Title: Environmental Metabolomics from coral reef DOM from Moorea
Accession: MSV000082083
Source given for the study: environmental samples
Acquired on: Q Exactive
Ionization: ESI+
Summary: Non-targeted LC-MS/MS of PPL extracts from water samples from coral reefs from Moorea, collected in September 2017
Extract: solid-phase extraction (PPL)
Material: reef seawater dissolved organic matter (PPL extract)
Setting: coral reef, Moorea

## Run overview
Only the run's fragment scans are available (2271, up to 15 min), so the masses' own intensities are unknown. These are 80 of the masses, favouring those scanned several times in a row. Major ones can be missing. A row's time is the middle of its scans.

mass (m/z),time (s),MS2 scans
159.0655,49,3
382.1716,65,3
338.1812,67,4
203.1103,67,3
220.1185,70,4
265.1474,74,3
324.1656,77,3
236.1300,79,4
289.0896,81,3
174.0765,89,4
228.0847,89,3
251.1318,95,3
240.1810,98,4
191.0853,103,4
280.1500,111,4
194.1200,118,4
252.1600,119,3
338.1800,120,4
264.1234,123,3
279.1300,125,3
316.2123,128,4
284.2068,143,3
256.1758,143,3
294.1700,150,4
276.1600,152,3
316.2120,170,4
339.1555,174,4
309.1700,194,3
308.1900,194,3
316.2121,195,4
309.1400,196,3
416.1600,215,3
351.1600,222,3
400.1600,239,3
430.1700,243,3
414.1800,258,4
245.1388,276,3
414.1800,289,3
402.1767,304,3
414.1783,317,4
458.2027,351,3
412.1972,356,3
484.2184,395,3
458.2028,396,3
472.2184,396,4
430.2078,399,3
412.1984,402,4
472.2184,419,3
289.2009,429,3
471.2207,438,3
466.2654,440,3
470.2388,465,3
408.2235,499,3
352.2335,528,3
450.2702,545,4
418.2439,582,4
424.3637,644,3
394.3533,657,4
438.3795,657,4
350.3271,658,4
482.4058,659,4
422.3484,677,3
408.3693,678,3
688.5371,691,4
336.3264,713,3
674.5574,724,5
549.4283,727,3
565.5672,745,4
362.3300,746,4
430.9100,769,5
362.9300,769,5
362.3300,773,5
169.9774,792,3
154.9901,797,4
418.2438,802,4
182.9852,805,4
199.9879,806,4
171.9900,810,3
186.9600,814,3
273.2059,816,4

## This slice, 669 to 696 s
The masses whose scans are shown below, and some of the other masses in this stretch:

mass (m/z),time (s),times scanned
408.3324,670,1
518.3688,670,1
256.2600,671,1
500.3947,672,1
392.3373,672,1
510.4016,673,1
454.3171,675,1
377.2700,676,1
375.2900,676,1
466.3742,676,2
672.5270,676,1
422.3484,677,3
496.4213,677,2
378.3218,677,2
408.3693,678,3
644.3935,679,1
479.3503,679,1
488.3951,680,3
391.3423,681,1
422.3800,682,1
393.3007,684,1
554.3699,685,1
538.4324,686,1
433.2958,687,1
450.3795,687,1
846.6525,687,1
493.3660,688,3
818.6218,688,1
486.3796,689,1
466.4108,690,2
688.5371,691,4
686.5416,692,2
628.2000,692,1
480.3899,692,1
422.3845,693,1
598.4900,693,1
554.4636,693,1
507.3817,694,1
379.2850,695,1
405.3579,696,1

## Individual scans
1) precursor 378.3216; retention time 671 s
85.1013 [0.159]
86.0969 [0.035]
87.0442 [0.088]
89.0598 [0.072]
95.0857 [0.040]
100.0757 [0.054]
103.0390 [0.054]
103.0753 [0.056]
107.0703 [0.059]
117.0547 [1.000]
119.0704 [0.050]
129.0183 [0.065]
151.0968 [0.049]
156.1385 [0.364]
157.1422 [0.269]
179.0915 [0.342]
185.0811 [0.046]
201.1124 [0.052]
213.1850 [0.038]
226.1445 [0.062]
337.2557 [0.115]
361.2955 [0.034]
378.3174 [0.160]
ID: Ion formula C20H44NO5+; adduct and structure open. Confidence 0.95.
Assigned peaks: 85.1013: C6H13+ | 87.0442: C4H7O2+ | 103.0390: C4H7O3+ | 103.0753: C5H11O2+ | 107.0703: C4H11O3+ | 117.0547: C5H9O3+ | 119.0704: C5H11O3+ | 151.0968: C6H15O4+ | 156.1385: C9H18NO+ | 179.0915: C7H15O5+ | 201.1124: C10H17O4+ | 378.3174: precursor

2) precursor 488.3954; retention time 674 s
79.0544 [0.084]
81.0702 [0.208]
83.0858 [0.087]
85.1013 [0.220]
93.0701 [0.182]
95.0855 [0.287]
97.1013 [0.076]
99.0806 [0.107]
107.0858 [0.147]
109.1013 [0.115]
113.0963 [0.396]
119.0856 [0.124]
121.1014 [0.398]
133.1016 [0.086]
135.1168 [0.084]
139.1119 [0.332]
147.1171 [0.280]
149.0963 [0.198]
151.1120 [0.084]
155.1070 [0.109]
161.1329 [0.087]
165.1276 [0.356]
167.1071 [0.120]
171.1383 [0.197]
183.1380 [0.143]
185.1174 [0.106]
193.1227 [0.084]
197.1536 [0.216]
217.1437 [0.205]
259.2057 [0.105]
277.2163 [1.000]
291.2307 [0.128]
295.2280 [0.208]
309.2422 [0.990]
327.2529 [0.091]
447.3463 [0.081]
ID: Tentative composition C27H54NO6+. Another ion of the same compound would help confirm this. Confidence 0.59.
Assigned peaks: 79.0544: C6H7+ | 81.0702: C6H9+ | 83.0858: C6H11+ | 85.1013: C6H13+ | 93.0701: C7H9+ | 95.0855: C7H11+ | 97.1013: C7H13+ | 99.0806: C6H11O+ | 107.0858: C8H11+ | 109.1013: C8H13+ | 113.0963: C7H13O+ | 119.0856: C9H11+ | 121.1014: C9H13+ | 133.1016: C10H13+ | 135.1168: C10H15+ | 139.1119: C9H15O+ | 147.1171: C11H15+ | 149.0963: C10H13O+ | 151.1120: C10H15O+ | 155.1070: C9H15O2+ | 161.1329: C12H17+ | 165.1276: C11H17O+ | 167.1071: C10H15O2+ | 171.1383: C10H19O2+ | 183.1380: C11H19O2+ | 185.1174: C10H17O3+ | 193.1227: C12H17O2+ | 197.1536: C12H21O2+ | 217.1437: C11H21O4+ | 259.2057: C18H27O+ | 327.2529: C19H35O4+

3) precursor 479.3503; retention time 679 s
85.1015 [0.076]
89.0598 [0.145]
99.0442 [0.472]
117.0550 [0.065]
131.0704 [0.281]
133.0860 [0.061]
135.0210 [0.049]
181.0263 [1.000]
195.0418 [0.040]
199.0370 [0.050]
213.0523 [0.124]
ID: Candidate ion formulas, none certain: C25H52O6P+, score 0.77. If right, neutral C25H51O6P, [M+H]+. Assuming C25H52O6P+: peaks explained: 213.0523 C6H14O6P+, 199.0370 C5H12O6P+, 181.0263 C5H10O5P+, 135.0210 C4H8O3P+, 131.0704 C6H11O3+, 117.0550 C5H9O3+, 99.0442 C5H7O2+, 85.1015 C6H13+. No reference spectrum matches.

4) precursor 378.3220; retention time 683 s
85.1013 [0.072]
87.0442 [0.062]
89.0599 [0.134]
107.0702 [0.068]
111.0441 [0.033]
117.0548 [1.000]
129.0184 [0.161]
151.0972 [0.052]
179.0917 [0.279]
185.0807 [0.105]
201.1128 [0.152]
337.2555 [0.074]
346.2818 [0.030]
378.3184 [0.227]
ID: Ion C20H44NO5+, likely [M+NH4]+ of C20H40O5; structure open. Confidence 0.75.
Ranked candidates for C20H40O5 [M+NH4]+: methyl 2-[2-(2-tridecoxyethoxy)ethoxy]acetate, CCCCCCCCCCCCCOCCOCCOCC(=O)OC: 0.32 | none of these: 0.68
Assigned peaks: 85.1013: C6H13+ | 87.0442: C4H7O2+ | 107.0702: C4H11O3+ | 117.0548: C5H9O3+ | 151.0972: C6H15O4+ | 179.0917: C7H15O5+ | 201.1128: C10H17O4+ | 378.3184: precursor

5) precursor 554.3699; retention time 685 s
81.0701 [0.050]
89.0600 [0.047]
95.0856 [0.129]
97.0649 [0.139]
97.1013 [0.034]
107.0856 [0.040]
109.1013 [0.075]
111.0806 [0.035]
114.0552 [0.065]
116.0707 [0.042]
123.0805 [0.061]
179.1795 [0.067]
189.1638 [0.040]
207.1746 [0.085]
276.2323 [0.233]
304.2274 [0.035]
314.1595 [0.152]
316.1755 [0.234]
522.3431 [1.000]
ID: Ion C30H52NO8+, likely [M+H]+ of C30H51NO8; structure open. Confidence 0.90.
Assigned peaks: 81.0701: C6H9+ | 95.0856: C7H11+ | 97.0649: C6H9O+ | 107.0856: C8H11+ | 109.1013: C8H13+ | 114.0552: C5H8NO2+ | 116.0707: C5H10NO2+ | 123.0805: C8H11O+ | 179.1795: C13H23+ | 207.1746: C14H23O+ | 276.2323: C18H30NO+ | 314.1595: C15H24NO6+ | 316.1755: C15H26NO6+ | 522.3431: C29H48NO7+ (loss of CH4O)

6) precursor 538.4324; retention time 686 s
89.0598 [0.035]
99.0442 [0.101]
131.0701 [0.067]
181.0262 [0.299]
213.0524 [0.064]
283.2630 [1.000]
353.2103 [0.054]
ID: Ion C28H60NO8+, likely [M+NH4]+ of C28H56O8; structure open. A better scan would help confirm this. Confidence 0.83.
Ranked candidates for C28H56O8 [M+NH4]+: CCCCCCCCCCCCCCCOCCOCCOCCOCCOCCOCC(=O)OC: 0.32 | none of these: 0.68
Assigned peaks: 99.0442: C5H7O2+ | 131.0701: C6H11O3+ | 283.2630: C18H35O2+

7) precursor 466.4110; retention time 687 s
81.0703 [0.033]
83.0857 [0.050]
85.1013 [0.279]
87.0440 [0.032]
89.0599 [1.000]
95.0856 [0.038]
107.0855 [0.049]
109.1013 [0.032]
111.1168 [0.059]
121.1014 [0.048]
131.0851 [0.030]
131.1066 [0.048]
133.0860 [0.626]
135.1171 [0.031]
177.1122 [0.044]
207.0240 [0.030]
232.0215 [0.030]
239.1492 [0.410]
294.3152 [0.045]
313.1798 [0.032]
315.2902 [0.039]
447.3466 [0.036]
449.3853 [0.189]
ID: [M+NH4]+ of C25H52O6; a weak lead is CCCCCCCCCCCCCCCOCCOCCOCCOCCOCCO or something close to it. Confidence 0.51.
Assigned peaks: 83.0857: C6H11+ | 85.1013: C6H13+ | 107.0855: C8H11+ | 111.1168: C8H15+ | 121.1014: C9H13+ | 131.1066: C7H15O2+ | 239.1492: C10H23O6+ | 449.3853: C25H53O6+ (loss of NH3)

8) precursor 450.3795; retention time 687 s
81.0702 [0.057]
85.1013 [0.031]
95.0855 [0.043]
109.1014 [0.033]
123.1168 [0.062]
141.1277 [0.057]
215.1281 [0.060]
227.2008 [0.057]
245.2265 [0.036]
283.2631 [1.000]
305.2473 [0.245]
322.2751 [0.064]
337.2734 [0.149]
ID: Ion formula C24H52NO6+; adduct and structure open. Much of the strong signal is not assigned to this ion.

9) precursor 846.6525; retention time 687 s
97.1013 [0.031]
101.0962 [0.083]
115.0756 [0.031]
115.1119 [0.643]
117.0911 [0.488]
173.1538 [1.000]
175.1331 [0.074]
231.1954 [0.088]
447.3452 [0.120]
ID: Ion C43H92NO14+, likely [M+NH4]+ of C43H88O14; structure open. Confidence 0.84.
Ranked candidates for C43H88O14 [M+NH4]+: CCCCOCC(C)OCC(C)OCC(C)OCC(C)OCC(C)OCC(C)OCC(C)OCC(C)OCC(C)OCC(C)OCC(C)OCC(C)OCC(C)O (in silico): 0.17 | CCCCOC(C)COC(C)COC(C)COC(C)COC(C)COC(C)COC(C)COC(C)COC(C)COC(C)COC(C)COC(C)COC(C)CO: 0.09 | none of these: 0.74
Assigned peaks: 101.0962: C6H13O+ | 115.1119: C7H15O+ | 117.0911: C6H13O2+ | 173.1538: C10H21O2+ | 175.1331: C9H19O3+ | 231.1954: C13H27O3+

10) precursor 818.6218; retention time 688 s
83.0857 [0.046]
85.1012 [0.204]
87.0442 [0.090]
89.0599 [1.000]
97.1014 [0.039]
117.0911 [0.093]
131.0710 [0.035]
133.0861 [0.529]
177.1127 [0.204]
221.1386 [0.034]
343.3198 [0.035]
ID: Ion C41H88NO14+, likely [M+NH4]+ of C41H84O14; structure open. Confidence 0.83.
Ranked candidates for C41H84O14 [M+NH4]+: CCCCCCCCCCCCCCCOCCOCCOCCOCCOCCOCCOCCOCCOCCOCCOCCOCCOCCO: 0.50 | none of these: 0.50
Assigned peaks: 83.0857: C6H11+ | 85.1012: C6H13+ | 87.0442: C4H7O2+ | 89.0599: C4H9O2+ | 117.0911: C6H13O2+ | 133.0861: C6H13O3+ | 177.1127: C8H17O4+

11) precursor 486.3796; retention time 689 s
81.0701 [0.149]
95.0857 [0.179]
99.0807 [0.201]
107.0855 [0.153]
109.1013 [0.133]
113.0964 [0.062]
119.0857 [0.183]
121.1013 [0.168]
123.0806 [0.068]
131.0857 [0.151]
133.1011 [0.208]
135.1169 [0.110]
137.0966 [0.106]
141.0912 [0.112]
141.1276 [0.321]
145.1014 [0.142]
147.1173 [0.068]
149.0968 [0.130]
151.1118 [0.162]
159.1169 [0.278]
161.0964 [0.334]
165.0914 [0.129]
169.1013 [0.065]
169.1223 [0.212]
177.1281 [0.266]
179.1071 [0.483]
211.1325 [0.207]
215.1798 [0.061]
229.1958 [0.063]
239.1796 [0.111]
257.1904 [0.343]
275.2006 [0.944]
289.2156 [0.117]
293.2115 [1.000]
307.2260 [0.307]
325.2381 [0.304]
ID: Ion C27H52NO6+, likely [M+NH4]+ of C27H48O6; structure open. A better scan would help confirm this. Confidence 0.90.
Assigned peaks: 81.0701: C6H9+ | 95.0857: C7H11+ | 99.0807: C6H11O+ | 107.0855: C8H11+ | 109.1013: C8H13+ | 113.0964: C7H13O+ | 119.0857: C9H11+ | 121.1013: C9H13+ | 123.0806: C8H11O+ | 131.0857: C10H11+ | 133.1011: C10H13+ | 135.1169: C10H15+ | 137.0966: C9H13O+ | 141.0912: C8H13O2+ | 141.1276: C9H17O+ | 145.1014: C11H13+ | 147.1173: C11H15+ | 149.0968: C10H13O+ | 151.1118: C10H15O+ | 159.1169: C12H15+ | 161.0964: C11H13O+ | 165.0914: C10H13O2+ | 169.1013: C13H13+ | 169.1223: C10H17O2+ | 177.1281: C12H17O+ | 179.1071: C11H15O2+ | 211.1325: C12H19O3+ | 215.1798: C16H23+ | 229.1958: C17H25+ | 239.1796: C18H23+ | 257.1904: C18H25O+ | 325.2381: C19H33O4+

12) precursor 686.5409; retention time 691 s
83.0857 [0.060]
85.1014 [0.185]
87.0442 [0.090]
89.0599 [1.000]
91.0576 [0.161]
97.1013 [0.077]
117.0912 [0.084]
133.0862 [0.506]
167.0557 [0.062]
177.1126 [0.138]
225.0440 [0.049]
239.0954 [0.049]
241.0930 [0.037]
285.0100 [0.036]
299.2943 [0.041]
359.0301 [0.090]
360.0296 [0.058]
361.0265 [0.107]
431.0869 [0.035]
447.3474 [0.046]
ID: [M+NH4]+ of C35H72O11; a weak lead is CCCCCCCCCCCCCCCOCCOCCOCCOCCOCCOCCOCCOCCOCCOCCO or something close to it. Confidence 0.60.
Assigned peaks: 83.0857: C6H11+ | 85.1014: C6H13+ | 87.0442: C4H7O2+ | 89.0599: C4H9O2+ | 97.1013: C7H13+ | 117.0912: C6H13O2+ | 133.0862: C6H13O3+ | 167.0557: C5H11O6+ | 177.1126: C8H17O4+ | 299.2943: C19H39O2+

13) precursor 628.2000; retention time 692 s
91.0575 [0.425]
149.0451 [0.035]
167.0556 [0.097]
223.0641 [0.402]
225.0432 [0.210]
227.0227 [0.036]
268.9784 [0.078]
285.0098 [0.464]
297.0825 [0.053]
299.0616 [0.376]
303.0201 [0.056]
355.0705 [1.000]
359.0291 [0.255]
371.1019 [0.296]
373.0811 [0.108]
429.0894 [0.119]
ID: Likely siloxane background ion. Confidence 0.95.

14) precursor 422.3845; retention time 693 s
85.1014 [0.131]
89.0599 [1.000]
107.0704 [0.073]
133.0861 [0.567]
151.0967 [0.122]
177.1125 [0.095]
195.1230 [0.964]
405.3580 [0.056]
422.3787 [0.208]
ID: [M+NH4]+ of C23H48O5; a weak lead is 2-[2-[2-(2-pentadecoxyethoxy)ethoxy]ethoxy]ethanol, CCCCCCCCCCCCCCCOCCOCCOCCOCCO or something close to it. Confidence 0.51.
Assigned peaks: 85.1014: C6H13+ | 107.0704: C4H11O3+ | 151.0967: C6H15O4+ | 195.1230: C8H19O5+ | 405.3580: C23H49O5+ (loss of NH3)

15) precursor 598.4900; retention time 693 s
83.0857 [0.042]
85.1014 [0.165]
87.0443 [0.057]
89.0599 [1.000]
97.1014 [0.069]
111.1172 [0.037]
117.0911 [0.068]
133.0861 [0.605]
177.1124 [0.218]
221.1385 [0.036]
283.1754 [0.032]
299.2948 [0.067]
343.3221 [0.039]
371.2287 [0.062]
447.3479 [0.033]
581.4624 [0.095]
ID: [M+NH4]+ of C31H64O9; a weak lead is CCCCCCCCCCCCCCCOCCOCCOCCOCCOCCOCCOCCOCCO or something close to it. Confidence 0.68.
Assigned peaks: 83.0857: C6H11+ | 85.1014: C6H13+ | 87.0443: C4H7O2+ | 97.1014: C7H13+ | 117.0911: C6H13O2+ | 299.2948: C19H39O2+ | 371.2287: C16H35O9+ | 581.4624: C31H65O9+ (loss of NH3)

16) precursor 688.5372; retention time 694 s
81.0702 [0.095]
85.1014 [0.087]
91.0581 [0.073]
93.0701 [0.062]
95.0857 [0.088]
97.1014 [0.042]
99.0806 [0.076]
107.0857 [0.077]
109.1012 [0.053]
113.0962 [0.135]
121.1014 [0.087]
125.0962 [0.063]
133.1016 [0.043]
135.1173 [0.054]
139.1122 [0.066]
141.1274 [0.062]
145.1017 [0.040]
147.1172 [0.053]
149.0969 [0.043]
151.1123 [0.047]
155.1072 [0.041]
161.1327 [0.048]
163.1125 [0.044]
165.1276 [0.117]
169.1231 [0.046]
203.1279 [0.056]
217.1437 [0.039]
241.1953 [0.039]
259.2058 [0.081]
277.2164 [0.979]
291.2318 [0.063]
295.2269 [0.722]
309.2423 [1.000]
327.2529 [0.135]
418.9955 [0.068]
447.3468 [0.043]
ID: Tentative composition C38H74NO9+. This spectrum alone may not be enough to confirm it. Confidence 0.61.
Assigned peaks: 81.0702: C6H9+ | 85.1014: C6H13+ | 93.0701: C7H9+ | 95.0857: C7H11+ | 97.1014: C7H13+ | 99.0806: C6H11O+ | 107.0857: C8H11+ | 109.1012: C8H13+ | 113.0962: C7H13O+ | 121.1014: C9H13+ | 125.0962: C8H13O+ | 133.1016: C10H13+ | 135.1173: C10H15+ | 139.1122: C9H15O+ | 141.1274: C9H17O+ | 147.1172: C11H15+ | 149.0969: C10H13O+ | 151.1123: C10H15O+ | 155.1072: C9H15O2+ | 161.1327: C12H17+ | 163.1125: C11H15O+ | 165.1276: C11H17O+ | 169.1231: C10H17O2+ | 203.1279: C10H19O4+ | 259.2058: C18H27O+ | 277.2164: C18H29O2+ | 291.2318: C19H31O2+ | 295.2269: C18H31O3+ | 309.2423: C19H33O3+ | 327.2529: C19H35O4+

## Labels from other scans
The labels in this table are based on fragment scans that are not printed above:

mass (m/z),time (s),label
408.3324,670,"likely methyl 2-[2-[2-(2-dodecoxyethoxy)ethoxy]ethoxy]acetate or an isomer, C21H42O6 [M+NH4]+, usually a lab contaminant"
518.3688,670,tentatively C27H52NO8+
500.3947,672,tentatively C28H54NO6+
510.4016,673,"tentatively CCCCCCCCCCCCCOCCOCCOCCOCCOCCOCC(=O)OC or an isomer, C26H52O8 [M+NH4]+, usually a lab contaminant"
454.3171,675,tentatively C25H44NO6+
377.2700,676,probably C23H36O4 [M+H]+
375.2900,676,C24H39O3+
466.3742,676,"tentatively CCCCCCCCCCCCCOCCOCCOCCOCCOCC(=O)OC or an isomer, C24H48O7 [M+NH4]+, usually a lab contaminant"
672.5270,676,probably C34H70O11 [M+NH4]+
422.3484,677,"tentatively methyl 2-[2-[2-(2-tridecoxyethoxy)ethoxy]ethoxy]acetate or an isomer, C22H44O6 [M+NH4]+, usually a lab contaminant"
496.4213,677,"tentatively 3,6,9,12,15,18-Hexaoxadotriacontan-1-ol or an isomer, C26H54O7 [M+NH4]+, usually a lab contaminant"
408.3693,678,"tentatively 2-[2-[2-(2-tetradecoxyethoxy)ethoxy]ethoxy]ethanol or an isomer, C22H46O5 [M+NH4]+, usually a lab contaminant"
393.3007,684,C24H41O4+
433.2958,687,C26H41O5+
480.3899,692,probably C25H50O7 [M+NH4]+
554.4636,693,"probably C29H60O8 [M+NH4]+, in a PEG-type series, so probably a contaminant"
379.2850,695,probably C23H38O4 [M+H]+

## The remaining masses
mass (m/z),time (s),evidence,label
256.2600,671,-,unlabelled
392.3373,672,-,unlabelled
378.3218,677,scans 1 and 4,"probably C20H40O5 [M+NH4]+, in a PEG-type series, so probably a contaminant"
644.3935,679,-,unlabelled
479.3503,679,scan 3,unlabelled
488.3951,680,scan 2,tentatively C27H54NO6+
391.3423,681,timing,"probably [M+H]+ of the molecule that gives 408.3693 (C22H46O5), usually a lab contaminant"
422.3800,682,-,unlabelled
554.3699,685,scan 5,probably C30H51NO8 [M+H]+
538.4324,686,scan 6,probably C28H56O8 [M+NH4]+
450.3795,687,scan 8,probably C24H52NO6+ (the spectrum may be mixed)
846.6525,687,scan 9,probably C43H88O14 [M+NH4]+
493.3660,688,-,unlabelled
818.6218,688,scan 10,probably C41H84O14 [M+NH4]+
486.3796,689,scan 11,probably C27H48O6 [M+NH4]+
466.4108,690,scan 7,"tentatively CCCCCCCCCCCCCCCOCCOCCOCCOCCOCCO or an isomer, C25H52O6 [M+NH4]+, usually a lab contaminant"
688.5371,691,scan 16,tentatively C38H74NO9+
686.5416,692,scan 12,"tentatively CCCCCCCCCCCCCCCOCCOCCOCCOCCOCCOCCOCCOCCOCCOCCO or an isomer, C35H72O11 [M+NH4]+, usually a lab contaminant"
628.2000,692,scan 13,probably a siloxane background ion
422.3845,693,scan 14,"tentatively 2-[2-[2-(2-pentadecoxyethoxy)ethoxy]ethoxy]ethanol or an isomer, C23H48O5 [M+NH4]+, usually a lab contaminant"
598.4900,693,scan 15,"tentatively CCCCCCCCCCCCCCCOCCOCCOCCOCCOCCOCCOCCOCCO or an isomer, C31H64O9 [M+NH4]+, usually a lab contaminant"
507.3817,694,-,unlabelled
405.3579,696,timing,"probably [M+H]+ of the molecule that gives 422.3845 (C23H48O5), usually a lab contaminant"

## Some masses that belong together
- At 678 s, 2 masses probably come from one molecule, tentatively 2-[2-[2-(2-tetradecoxyethoxy)ethoxy]ethoxy]ethanol or an isomer (C22H46O5), usually a lab contaminant: 408.3693 [M+NH4]+ and 391.3423 [M+H]+.
- At 693 s, 2 masses probably come from one molecule, tentatively 2-[2-[2-(2-pentadecoxyethoxy)ethoxy]ethoxy]ethanol or an isomer (C23H48O5), usually a lab contaminant: 422.3845 [M+NH4]+ and 405.3579 [M+H]+.